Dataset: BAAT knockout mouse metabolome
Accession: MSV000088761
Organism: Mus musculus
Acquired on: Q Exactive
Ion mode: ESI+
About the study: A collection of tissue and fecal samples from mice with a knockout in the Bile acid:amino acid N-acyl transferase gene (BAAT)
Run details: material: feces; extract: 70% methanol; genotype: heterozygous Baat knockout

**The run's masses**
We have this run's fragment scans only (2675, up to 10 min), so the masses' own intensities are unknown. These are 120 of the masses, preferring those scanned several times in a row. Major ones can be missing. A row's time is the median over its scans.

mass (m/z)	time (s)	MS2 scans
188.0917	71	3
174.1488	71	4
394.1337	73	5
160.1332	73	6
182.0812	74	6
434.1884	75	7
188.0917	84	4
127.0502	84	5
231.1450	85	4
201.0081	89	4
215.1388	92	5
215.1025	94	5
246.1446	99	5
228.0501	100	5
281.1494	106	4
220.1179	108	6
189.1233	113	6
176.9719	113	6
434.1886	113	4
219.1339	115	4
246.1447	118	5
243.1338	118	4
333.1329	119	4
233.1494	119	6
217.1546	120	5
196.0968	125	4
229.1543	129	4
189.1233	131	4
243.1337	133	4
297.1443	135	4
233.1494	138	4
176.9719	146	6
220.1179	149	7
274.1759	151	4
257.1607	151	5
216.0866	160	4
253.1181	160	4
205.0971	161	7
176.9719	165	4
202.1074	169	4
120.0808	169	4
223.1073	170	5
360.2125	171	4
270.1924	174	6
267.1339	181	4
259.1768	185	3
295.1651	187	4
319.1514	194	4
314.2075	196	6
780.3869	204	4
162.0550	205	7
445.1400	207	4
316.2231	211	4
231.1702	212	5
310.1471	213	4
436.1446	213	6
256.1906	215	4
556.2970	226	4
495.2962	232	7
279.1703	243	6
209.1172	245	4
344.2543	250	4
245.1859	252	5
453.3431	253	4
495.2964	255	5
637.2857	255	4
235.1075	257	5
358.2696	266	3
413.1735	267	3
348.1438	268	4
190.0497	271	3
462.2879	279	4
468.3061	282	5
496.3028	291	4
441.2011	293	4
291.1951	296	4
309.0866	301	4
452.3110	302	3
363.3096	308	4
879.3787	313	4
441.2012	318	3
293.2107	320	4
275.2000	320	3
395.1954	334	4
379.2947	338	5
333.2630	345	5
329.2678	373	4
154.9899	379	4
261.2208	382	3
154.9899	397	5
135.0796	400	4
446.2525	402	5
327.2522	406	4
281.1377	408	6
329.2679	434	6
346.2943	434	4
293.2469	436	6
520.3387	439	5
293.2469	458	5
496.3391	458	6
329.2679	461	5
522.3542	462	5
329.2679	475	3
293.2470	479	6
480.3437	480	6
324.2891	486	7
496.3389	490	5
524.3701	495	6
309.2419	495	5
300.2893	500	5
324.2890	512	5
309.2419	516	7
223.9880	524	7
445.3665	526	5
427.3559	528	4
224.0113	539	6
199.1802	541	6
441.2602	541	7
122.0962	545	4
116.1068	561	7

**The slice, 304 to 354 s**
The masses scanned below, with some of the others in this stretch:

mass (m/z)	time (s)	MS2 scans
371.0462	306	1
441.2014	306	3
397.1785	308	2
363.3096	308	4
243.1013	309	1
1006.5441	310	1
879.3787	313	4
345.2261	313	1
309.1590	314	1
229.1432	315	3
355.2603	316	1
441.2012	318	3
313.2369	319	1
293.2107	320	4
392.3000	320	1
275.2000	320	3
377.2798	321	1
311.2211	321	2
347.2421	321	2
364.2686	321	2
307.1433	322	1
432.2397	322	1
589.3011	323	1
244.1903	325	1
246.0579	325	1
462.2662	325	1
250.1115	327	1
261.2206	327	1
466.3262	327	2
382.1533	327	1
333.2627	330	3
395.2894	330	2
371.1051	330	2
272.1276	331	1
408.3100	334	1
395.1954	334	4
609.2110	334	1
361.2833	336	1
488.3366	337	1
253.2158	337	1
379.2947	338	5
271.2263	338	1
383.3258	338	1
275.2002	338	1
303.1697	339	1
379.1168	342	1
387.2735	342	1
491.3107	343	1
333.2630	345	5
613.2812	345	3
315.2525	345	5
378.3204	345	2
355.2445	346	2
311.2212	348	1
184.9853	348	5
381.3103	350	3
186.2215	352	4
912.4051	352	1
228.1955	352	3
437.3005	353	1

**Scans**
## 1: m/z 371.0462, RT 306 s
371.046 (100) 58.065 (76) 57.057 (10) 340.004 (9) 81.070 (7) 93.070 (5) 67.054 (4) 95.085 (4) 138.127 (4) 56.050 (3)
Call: Precursor loses CH5N to 340.004. By mass alone: 95.085 C7H11+, 93.070 C7H9+, 81.070 C6H9+, 67.054 C5H7+, 58.065 C3H8N+. No formula scored well. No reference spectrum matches.

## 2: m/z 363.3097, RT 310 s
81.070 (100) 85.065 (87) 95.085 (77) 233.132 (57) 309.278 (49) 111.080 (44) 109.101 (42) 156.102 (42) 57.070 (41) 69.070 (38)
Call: Tentative composition C20H43O5+. Estimated probability 0.54.
Peak formulas, by exact mass:
  m/z 57.070 C4H9+
  m/z 69.070 C5H9+
  m/z 81.070 C6H9+
  m/z 85.065 C5H9O+
  m/z 95.085 C7H11+
  m/z 109.101 C8H13+
  m/z 111.080 C7H11O+
  m/z 309.278 C20H37O2+ (3 H2O lost)

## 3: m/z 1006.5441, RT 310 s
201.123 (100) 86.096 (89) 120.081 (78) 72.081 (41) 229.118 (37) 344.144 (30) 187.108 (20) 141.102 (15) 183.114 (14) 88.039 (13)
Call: Likely formula C47H75N9O15 ([M+H]+, ion C47H76N9O15+). Estimated probability 0.71.
Peak formulas, by exact mass:
  m/z 72.081 C4H10N+
  m/z 86.096 C5H12N+
  m/z 88.039 C3H6NO2+
  m/z 120.081 C8H10N+
  m/z 141.102 C7H13N2O+
  m/z 183.114 C9H15N2O2+
  m/z 187.108 C8H15N2O3+
  m/z 201.123 C9H17N2O3+
  m/z 229.118 C10H17N2O4+

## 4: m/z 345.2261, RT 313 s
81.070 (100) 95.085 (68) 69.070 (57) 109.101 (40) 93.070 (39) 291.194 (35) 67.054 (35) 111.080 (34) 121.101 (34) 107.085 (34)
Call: Likely formula C18H32O6 ([M+H]+, ion C18H33O6+). Estimated probability 0.79.
Chance of each structure for C18H32O6 [M+H]+:
  delta14-9-PhytoF, CCC(O)C=CC(O)C1CC(O)C(CCCCCCCC(=O)O)O1: 11%
  delta14-10-PhytoF, CCC(O)C=CC1OC(C(O)CCCCCCCC(=O)O)CC1O: 7%
  FA 18:2+4O, CCC(O)C1CC(O)C(C=CC(O)CCCCCCCC(=O)O)O1: 5%
  delta10-13-PhytoF, CCC1OC(C(O)C=CC(O)CCCCCCCC(=O)O)CC1O: 5%
  something else: 72%
Peak formulas, by exact mass:
  m/z 67.054 C5H7+
  m/z 69.070 C5H9+
  m/z 81.070 C6H9+
  m/z 93.070 C7H9+
  m/z 95.085 C7H11+
  m/z 107.085 C8H11+
  m/z 109.101 C8H13+
  m/z 111.080 C7H11O+
  m/z 121.101 C9H13+
  m/z 291.194 C18H27O3+ (3 H2O lost)

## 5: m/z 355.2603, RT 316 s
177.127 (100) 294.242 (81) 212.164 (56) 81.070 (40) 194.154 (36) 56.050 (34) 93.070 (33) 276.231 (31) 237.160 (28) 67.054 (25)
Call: By mass alone: 93.070 C7H9+, 81.070 C6H9+, 67.054 C5H7+, 56.050 C3H6N+. No formula scored well. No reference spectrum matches.

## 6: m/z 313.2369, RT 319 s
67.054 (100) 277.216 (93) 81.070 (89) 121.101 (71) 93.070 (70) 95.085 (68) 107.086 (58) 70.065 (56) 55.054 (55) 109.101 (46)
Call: Precursor loses 2 H2O to 277.216. By mass alone: 121.101 C9H13+, 109.101 C8H13+, 107.086 C8H11+, 95.085 C7H11+, 93.070 C7H9+, 81.070 C6H9+, 70.065 C4H8N+, 67.054 C5H7+, 55.054 C4H7+. No formula scored well. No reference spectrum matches.

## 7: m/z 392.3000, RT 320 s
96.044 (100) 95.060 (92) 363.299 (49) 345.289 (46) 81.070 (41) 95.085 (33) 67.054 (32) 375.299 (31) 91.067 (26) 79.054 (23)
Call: Tentative composition C20H42NO6+. Another ion of the same compound would help confirm this.

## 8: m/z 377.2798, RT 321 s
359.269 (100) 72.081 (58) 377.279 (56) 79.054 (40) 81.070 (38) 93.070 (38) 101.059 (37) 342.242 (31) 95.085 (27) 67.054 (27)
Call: Likely formula C22H36N2O3 ([M+H]+, ion C22H37N2O3+). Estimated probability 0.89.
Peak formulas, by exact mass:
  m/z 67.054 C5H7+
  m/z 72.081 C4H10N+
  m/z 79.054 C6H7+
  m/z 81.070 C6H9+
  m/z 93.070 C7H9+
  m/z 95.085 C7H11+
  m/z 101.059 C5H9O2+
  m/z 342.242 C22H32NO2+ (H2O + NH3 lost)
  m/z 359.269 C22H35N2O2+ (H2O lost)
  m/z 377.279 precursor

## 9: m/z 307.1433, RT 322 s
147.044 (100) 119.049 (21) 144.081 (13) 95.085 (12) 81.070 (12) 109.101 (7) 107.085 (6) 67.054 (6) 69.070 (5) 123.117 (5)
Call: [M+H]+ of C19H18N2O2; best candidate, uncertain: O=C(C=Cc1ccc(O)cc1)NCCc1c[nH]c2ccccc12. Estimated probability 0.50.
Chance of each structure for C19H18N2O2 [M+H]+:
  O=C(C=Cc1ccc(O)cc1)NCCc1c[nH]c2ccccc12: 50%
  O=C(C=Cc1ccc(O)cc1)NCCc1cc2ccccc2[nH]1: 3%
  something else: 47%
Peak formulas, by exact mass:
  m/z 67.054 C5H7+
  m/z 69.070 C5H9+
  m/z 81.070 C6H9+
  m/z 95.085 C7H11+
  m/z 107.085 C8H11+
  m/z 109.101 C8H13+
  m/z 119.049 C8H7O+
  m/z 144.081 C10H10N+
  m/z 147.044 C9H7O2+

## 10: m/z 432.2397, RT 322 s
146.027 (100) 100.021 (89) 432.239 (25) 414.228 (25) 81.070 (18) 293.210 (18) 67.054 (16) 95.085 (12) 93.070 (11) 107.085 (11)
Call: Tentative composition C21H38NO6S+. This scan alone may not settle the call. Estimated probability 0.58.
Peak formulas, by exact mass:
  m/z 67.054 C5H7+
  m/z 81.070 C6H9+
  m/z 93.070 C7H9+
  m/z 95.085 C7H11+
  m/z 100.021 C4H6NS+
  m/z 107.085 C8H11+
  m/z 146.027 C5H8NO2S+
  m/z 293.210 C18H29O3+
  m/z 432.239 precursor

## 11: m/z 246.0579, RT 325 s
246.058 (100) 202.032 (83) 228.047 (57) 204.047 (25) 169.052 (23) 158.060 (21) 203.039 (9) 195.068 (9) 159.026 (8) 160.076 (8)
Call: Likely formula C13H11NO2S ([M+H]+, ion C13H12NO2S+). Estimated probability 0.85.
Peak formulas, by exact mass:
  m/z 158.060 C10H8NO+ (C3H4OS lost)
  m/z 159.026 C10H7S+ (C3H5NO2 lost)
  m/z 160.076 C10H10NO+ (C3H2OS lost)
  m/z 169.052 C11H7NO+•
  m/z 195.068 C13H9NO+•
  m/z 202.032 C11H8NOS+ (C2H4O lost)
  m/z 203.039 C11H9NOS+•
  m/z 204.047 C11H10NOS+ (C2H2O lost)
  m/z 228.047 C13H10NOS+ (H2O lost)
  m/z 246.058 precursor

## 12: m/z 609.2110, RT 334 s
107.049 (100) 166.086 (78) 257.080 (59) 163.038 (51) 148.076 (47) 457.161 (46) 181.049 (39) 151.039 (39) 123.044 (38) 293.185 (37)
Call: By mass alone: 166.086 C9H12NO2+, 123.044 C7H7O2+, 107.049 C7H7O+. No formula scored well. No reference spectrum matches.

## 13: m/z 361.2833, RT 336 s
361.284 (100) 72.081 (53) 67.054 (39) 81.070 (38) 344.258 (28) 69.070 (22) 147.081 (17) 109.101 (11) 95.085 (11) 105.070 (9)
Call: Tentative composition C22H37N2O2+. Estimated probability 0.52.
Peak formulas, by exact mass:
  m/z 67.054 C5H7+
  m/z 69.070 C5H9+
  m/z 72.081 C4H10N+
  m/z 81.070 C6H9+
  m/z 95.085 C7H11+
  m/z 105.070 C8H9+
  m/z 109.101 C8H13+
  m/z 147.081 C10H11O+
  m/z 344.258 C22H34NO2+ (NH3 lost)
  m/z 361.284 precursor

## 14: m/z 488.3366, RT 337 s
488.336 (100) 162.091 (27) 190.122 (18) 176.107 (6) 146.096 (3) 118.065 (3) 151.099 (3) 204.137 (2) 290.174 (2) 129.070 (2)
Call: Ranked ion formulas (unconfirmed): C29H46NO5+ 0.90. Under C29H46NO5+: fragment formulas: 290.174 C17H24NO3+, 204.137 C13H18NO+, 190.122 C12H16NO+, 176.107 C11H14NO+, 162.091 C10H12NO+, 146.096 C10H12N+, 129.070 C10H9+, 118.065 C8H8N+. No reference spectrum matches.

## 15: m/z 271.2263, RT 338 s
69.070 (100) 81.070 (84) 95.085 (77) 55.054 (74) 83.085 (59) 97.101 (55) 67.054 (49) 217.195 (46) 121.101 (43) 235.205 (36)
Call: Ion formula C16H31O3+; adduct and structure open. Estimated probability 1.00. Class: Fatty Acyls.
Peak formulas, by exact mass:
  m/z 55.054 C4H7+
  m/z 67.054 C5H7+
  m/z 69.070 C5H9+
  m/z 81.070 C6H9+
  m/z 83.085 C6H11+
  m/z 95.085 C7H11+
  m/z 97.101 C7H13+
  m/z 121.101 C9H13+
  m/z 217.195 C16H25+ (3 H2O lost)
  m/z 235.205 C16H27O+ (2 H2O lost)

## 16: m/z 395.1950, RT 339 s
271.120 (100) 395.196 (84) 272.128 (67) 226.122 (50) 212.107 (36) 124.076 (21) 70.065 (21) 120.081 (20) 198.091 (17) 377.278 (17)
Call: By mass alone: 124.076 C7H10NO+, 120.081 C8H10N+, 70.065 C4H8N+. Ranked ion formulas (unconfirmed): C23H27N2O4+ 0.22. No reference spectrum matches.

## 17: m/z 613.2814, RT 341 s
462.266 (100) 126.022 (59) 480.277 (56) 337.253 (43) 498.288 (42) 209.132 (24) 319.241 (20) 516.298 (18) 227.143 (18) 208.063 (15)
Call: Ion formula C26H49N2O10S2+; adduct and structure open. Estimated probability 0.97. Class: Steroids and steroid derivatives.
Peak formulas, by exact mass:
  m/z 126.022 C2H8NO3S+
  m/z 208.063 C7H14NO4S+
  m/z 227.143 C16H19O+
  m/z 516.298 C26H46NO7S+ (H3NO3S lost)

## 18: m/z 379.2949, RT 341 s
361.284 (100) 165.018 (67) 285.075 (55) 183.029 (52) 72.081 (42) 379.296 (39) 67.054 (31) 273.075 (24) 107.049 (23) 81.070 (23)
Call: Tentative composition C22H39N2O3+. This scan alone may not settle the call. Estimated probability 0.76.
Peak formulas, by exact mass:
  m/z 67.054 C5H7+
  m/z 72.081 C4H10N+
  m/z 81.070 C6H9+
  m/z 107.049 C7H7O+
  m/z 361.284 C22H37N2O2+ (H2O lost)
  m/z 379.296 precursor

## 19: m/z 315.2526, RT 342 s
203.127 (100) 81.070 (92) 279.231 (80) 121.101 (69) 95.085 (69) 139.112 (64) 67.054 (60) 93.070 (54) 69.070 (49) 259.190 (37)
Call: A weak lead: FA 18:1;O2, C18H34O4, [M+H]+. Estimated probability 0.55.
Peak formulas, by exact mass:
  m/z 67.054 C5H7+
  m/z 69.070 C5H9+
  m/z 81.070 C6H9+
  m/z 93.070 C7H9+
  m/z 95.085 C7H11+
  m/z 121.101 C9H13+
  m/z 139.112 C9H15O+
  m/z 203.127 C10H19O4+
  m/z 259.190 C14H27O4+ (C4H8 lost)
  m/z 279.231 C18H31O2+ (2 H2O lost)

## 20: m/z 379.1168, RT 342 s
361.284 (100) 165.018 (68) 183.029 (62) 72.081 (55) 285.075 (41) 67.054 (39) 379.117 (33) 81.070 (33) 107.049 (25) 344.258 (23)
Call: Likely formula C22H18O6 ([M+H]+, ion C22H19O6+). This scan alone may not settle the call. Estimated probability 0.88.
Chance of each structure for C22H18O6 [M+H]+:
  Phelligrin A, O=C1CC(c2ccc(O)cc2)Oc2cc(O)c(Cc3ccccc3O)c(O)c21: 13%
  O=C1CC(c2ccc(O)cc2)Oc2c(Cc3ccc(O)cc3)c(O)cc(O)c21: 4%
  O=C1CC(c2ccc(O)cc2)Oc2c(Cc3ccccc3O)c(O)cc(O)c21 (in silico): 3%
  something else: 80%
Peak formulas, by exact mass:
  m/z 67.054 C5H7+
  m/z 81.070 C6H9+
  m/z 107.049 C7H7O+
  m/z 165.018 C8H5O4+
  m/z 183.029 C8H7O5+
  m/z 285.075 C16H13O5+ (C6H6O lost)
  m/z 379.117 precursor

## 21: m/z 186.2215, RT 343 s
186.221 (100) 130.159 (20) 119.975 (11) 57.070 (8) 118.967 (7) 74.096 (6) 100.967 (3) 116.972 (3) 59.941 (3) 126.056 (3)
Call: Ion formula C12H28N+; adduct and structure open.

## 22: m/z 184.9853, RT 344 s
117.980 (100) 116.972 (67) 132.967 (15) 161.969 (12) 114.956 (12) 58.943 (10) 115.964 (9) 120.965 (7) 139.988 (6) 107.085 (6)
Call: Reads as inorganic or metal-containing ion. Estimated probability 0.80.

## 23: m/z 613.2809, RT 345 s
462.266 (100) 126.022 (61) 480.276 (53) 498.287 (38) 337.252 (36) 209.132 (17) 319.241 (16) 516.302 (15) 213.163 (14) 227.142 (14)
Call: [M+NH4]+ of C26H45NO10S2; a weak lead is 3-Sulfocholyltaurine, CC(CCC(=O)NCCS(=O)(=O)O)C1CCC2C3C(O)CC4CC(OS(=O)(=O)O)CCC4(C)C3CC(O)C12C or something close to it. Estimated probability 0.52. Class: Steroids and steroid derivatives.
Chance of each structure for C26H45NO10S2 [M+NH4]+:
  3-Sulfocholyltaurine, CC(CCC(=O)NCCS(=O)(=O)O)C1CCC2C3C(O)CC4CC(OS(=O)(=O)O)CCC4(C)C3CC(O)C12C: 26%
  CC(CCC(=O)NCCS(=O)(=O)O)C1CCC2C3C(OS(=O)(=O)O)CC4CC(O)CCC4(C)C3CC(O)C12C: 16%
  something else: 58%
Peak formulas, by exact mass:
  m/z 126.022 C2H8NO3S+
  m/z 213.163 C16H21+
  m/z 227.142 C16H19O+
  m/z 516.302 C25H44N2O9+•

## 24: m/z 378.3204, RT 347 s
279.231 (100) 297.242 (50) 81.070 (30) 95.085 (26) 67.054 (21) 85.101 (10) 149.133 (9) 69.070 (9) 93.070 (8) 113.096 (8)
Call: Tentative composition C20H44NO5+. Another ion of the same compound would help confirm this. Estimated probability 0.79.
Peak formulas, by exact mass:
  m/z 67.054 C5H7+
  m/z 69.070 C5H9+
  m/z 81.070 C6H9+
  m/z 85.101 C6H13+
  m/z 93.070 C7H9+
  m/z 95.085 C7H11+
  m/z 113.096 C7H13O+
  m/z 149.133 C11H17+
  m/z 279.231 C18H31O2+
  m/z 297.242 C18H33O3+

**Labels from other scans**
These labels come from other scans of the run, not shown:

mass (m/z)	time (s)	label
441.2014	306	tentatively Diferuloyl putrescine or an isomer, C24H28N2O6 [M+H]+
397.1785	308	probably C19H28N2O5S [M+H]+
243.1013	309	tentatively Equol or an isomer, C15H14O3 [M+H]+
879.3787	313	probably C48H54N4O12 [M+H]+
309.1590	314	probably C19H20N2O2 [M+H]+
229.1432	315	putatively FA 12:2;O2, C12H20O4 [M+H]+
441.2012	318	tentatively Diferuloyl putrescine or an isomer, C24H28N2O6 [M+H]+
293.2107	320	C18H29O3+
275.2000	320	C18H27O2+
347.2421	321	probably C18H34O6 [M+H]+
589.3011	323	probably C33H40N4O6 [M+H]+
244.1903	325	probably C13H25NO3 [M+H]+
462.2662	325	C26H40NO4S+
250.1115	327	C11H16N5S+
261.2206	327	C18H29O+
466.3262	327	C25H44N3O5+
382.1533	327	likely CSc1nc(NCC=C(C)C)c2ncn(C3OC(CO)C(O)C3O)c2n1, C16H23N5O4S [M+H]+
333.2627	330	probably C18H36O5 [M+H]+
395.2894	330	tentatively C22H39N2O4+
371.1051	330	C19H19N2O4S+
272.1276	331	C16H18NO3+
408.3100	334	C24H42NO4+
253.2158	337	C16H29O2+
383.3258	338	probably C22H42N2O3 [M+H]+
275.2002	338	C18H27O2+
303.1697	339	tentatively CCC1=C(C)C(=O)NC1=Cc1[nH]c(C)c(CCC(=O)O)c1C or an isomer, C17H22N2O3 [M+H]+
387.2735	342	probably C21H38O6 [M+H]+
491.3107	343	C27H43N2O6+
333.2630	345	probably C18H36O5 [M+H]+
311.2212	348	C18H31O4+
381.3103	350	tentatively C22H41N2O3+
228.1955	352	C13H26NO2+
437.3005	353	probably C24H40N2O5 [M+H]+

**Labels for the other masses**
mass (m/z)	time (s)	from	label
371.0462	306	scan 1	no label
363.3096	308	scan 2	tentatively C20H43O5+
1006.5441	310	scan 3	probably C47H75N9O15 [M+H]+
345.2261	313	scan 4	probably C18H32O6 [M+H]+
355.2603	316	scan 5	no label
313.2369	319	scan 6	no label
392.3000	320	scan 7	tentatively C20H42NO6+
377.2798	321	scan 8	probably C22H36N2O3 [M+H]+
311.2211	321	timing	probably [M+H-2H2O]+ of the molecule that gives 347.2421 (C18H34O6)
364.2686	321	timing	probably [M+NH4]+ of the molecule that gives 347.2421 (C18H34O6)
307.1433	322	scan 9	tentatively O=C(C=Cc1ccc(O)cc1)NCCc1c[nH]c2ccccc12, C19H18N2O2 [M+H]+
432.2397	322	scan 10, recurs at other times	tentatively C21H38NO6S+ (perhaps background, or a peak's tail)
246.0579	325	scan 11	probably C13H11NO2S [M+H]+
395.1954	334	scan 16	no label
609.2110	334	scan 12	no label
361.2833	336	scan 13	tentatively C22H37N2O2+
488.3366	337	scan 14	no label
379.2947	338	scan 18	tentatively C22H39N2O3+
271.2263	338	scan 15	C16H31O3+
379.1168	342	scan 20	probably C22H18O6 [M+H]+
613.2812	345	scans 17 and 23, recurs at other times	tentatively 3-Sulfocholyltaurine or an isomer, C26H45NO10S2 [M+NH4]+ (perhaps background, or a peak's tail)
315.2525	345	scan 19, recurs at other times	tentatively FA 18:1;O2, C18H34O4 [M+H]+ (perhaps background, or a peak's tail)
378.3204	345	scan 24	tentatively C20H44NO5+
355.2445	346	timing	probably [M+Na]+ of the molecule that gives 333.2630 (C18H36O5)
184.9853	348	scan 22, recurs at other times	probably an inorganic or metal-containing ion (perhaps background, or a peak's tail)
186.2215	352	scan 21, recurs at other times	probably C12H28N+ (perhaps background, or a peak's tail)
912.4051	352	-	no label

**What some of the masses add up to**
- At 321 s, 3 masses probably come from one molecule, C18H34O6: 347.2421 [M+H]+, 364.2686 [M+NH4]+ and 311.2211 [M+H-2H2O]+.
- At 345 s, 2 masses probably come from one molecule, C18H36O5: 333.2630 [M+H]+ and 355.2445 [M+Na]+.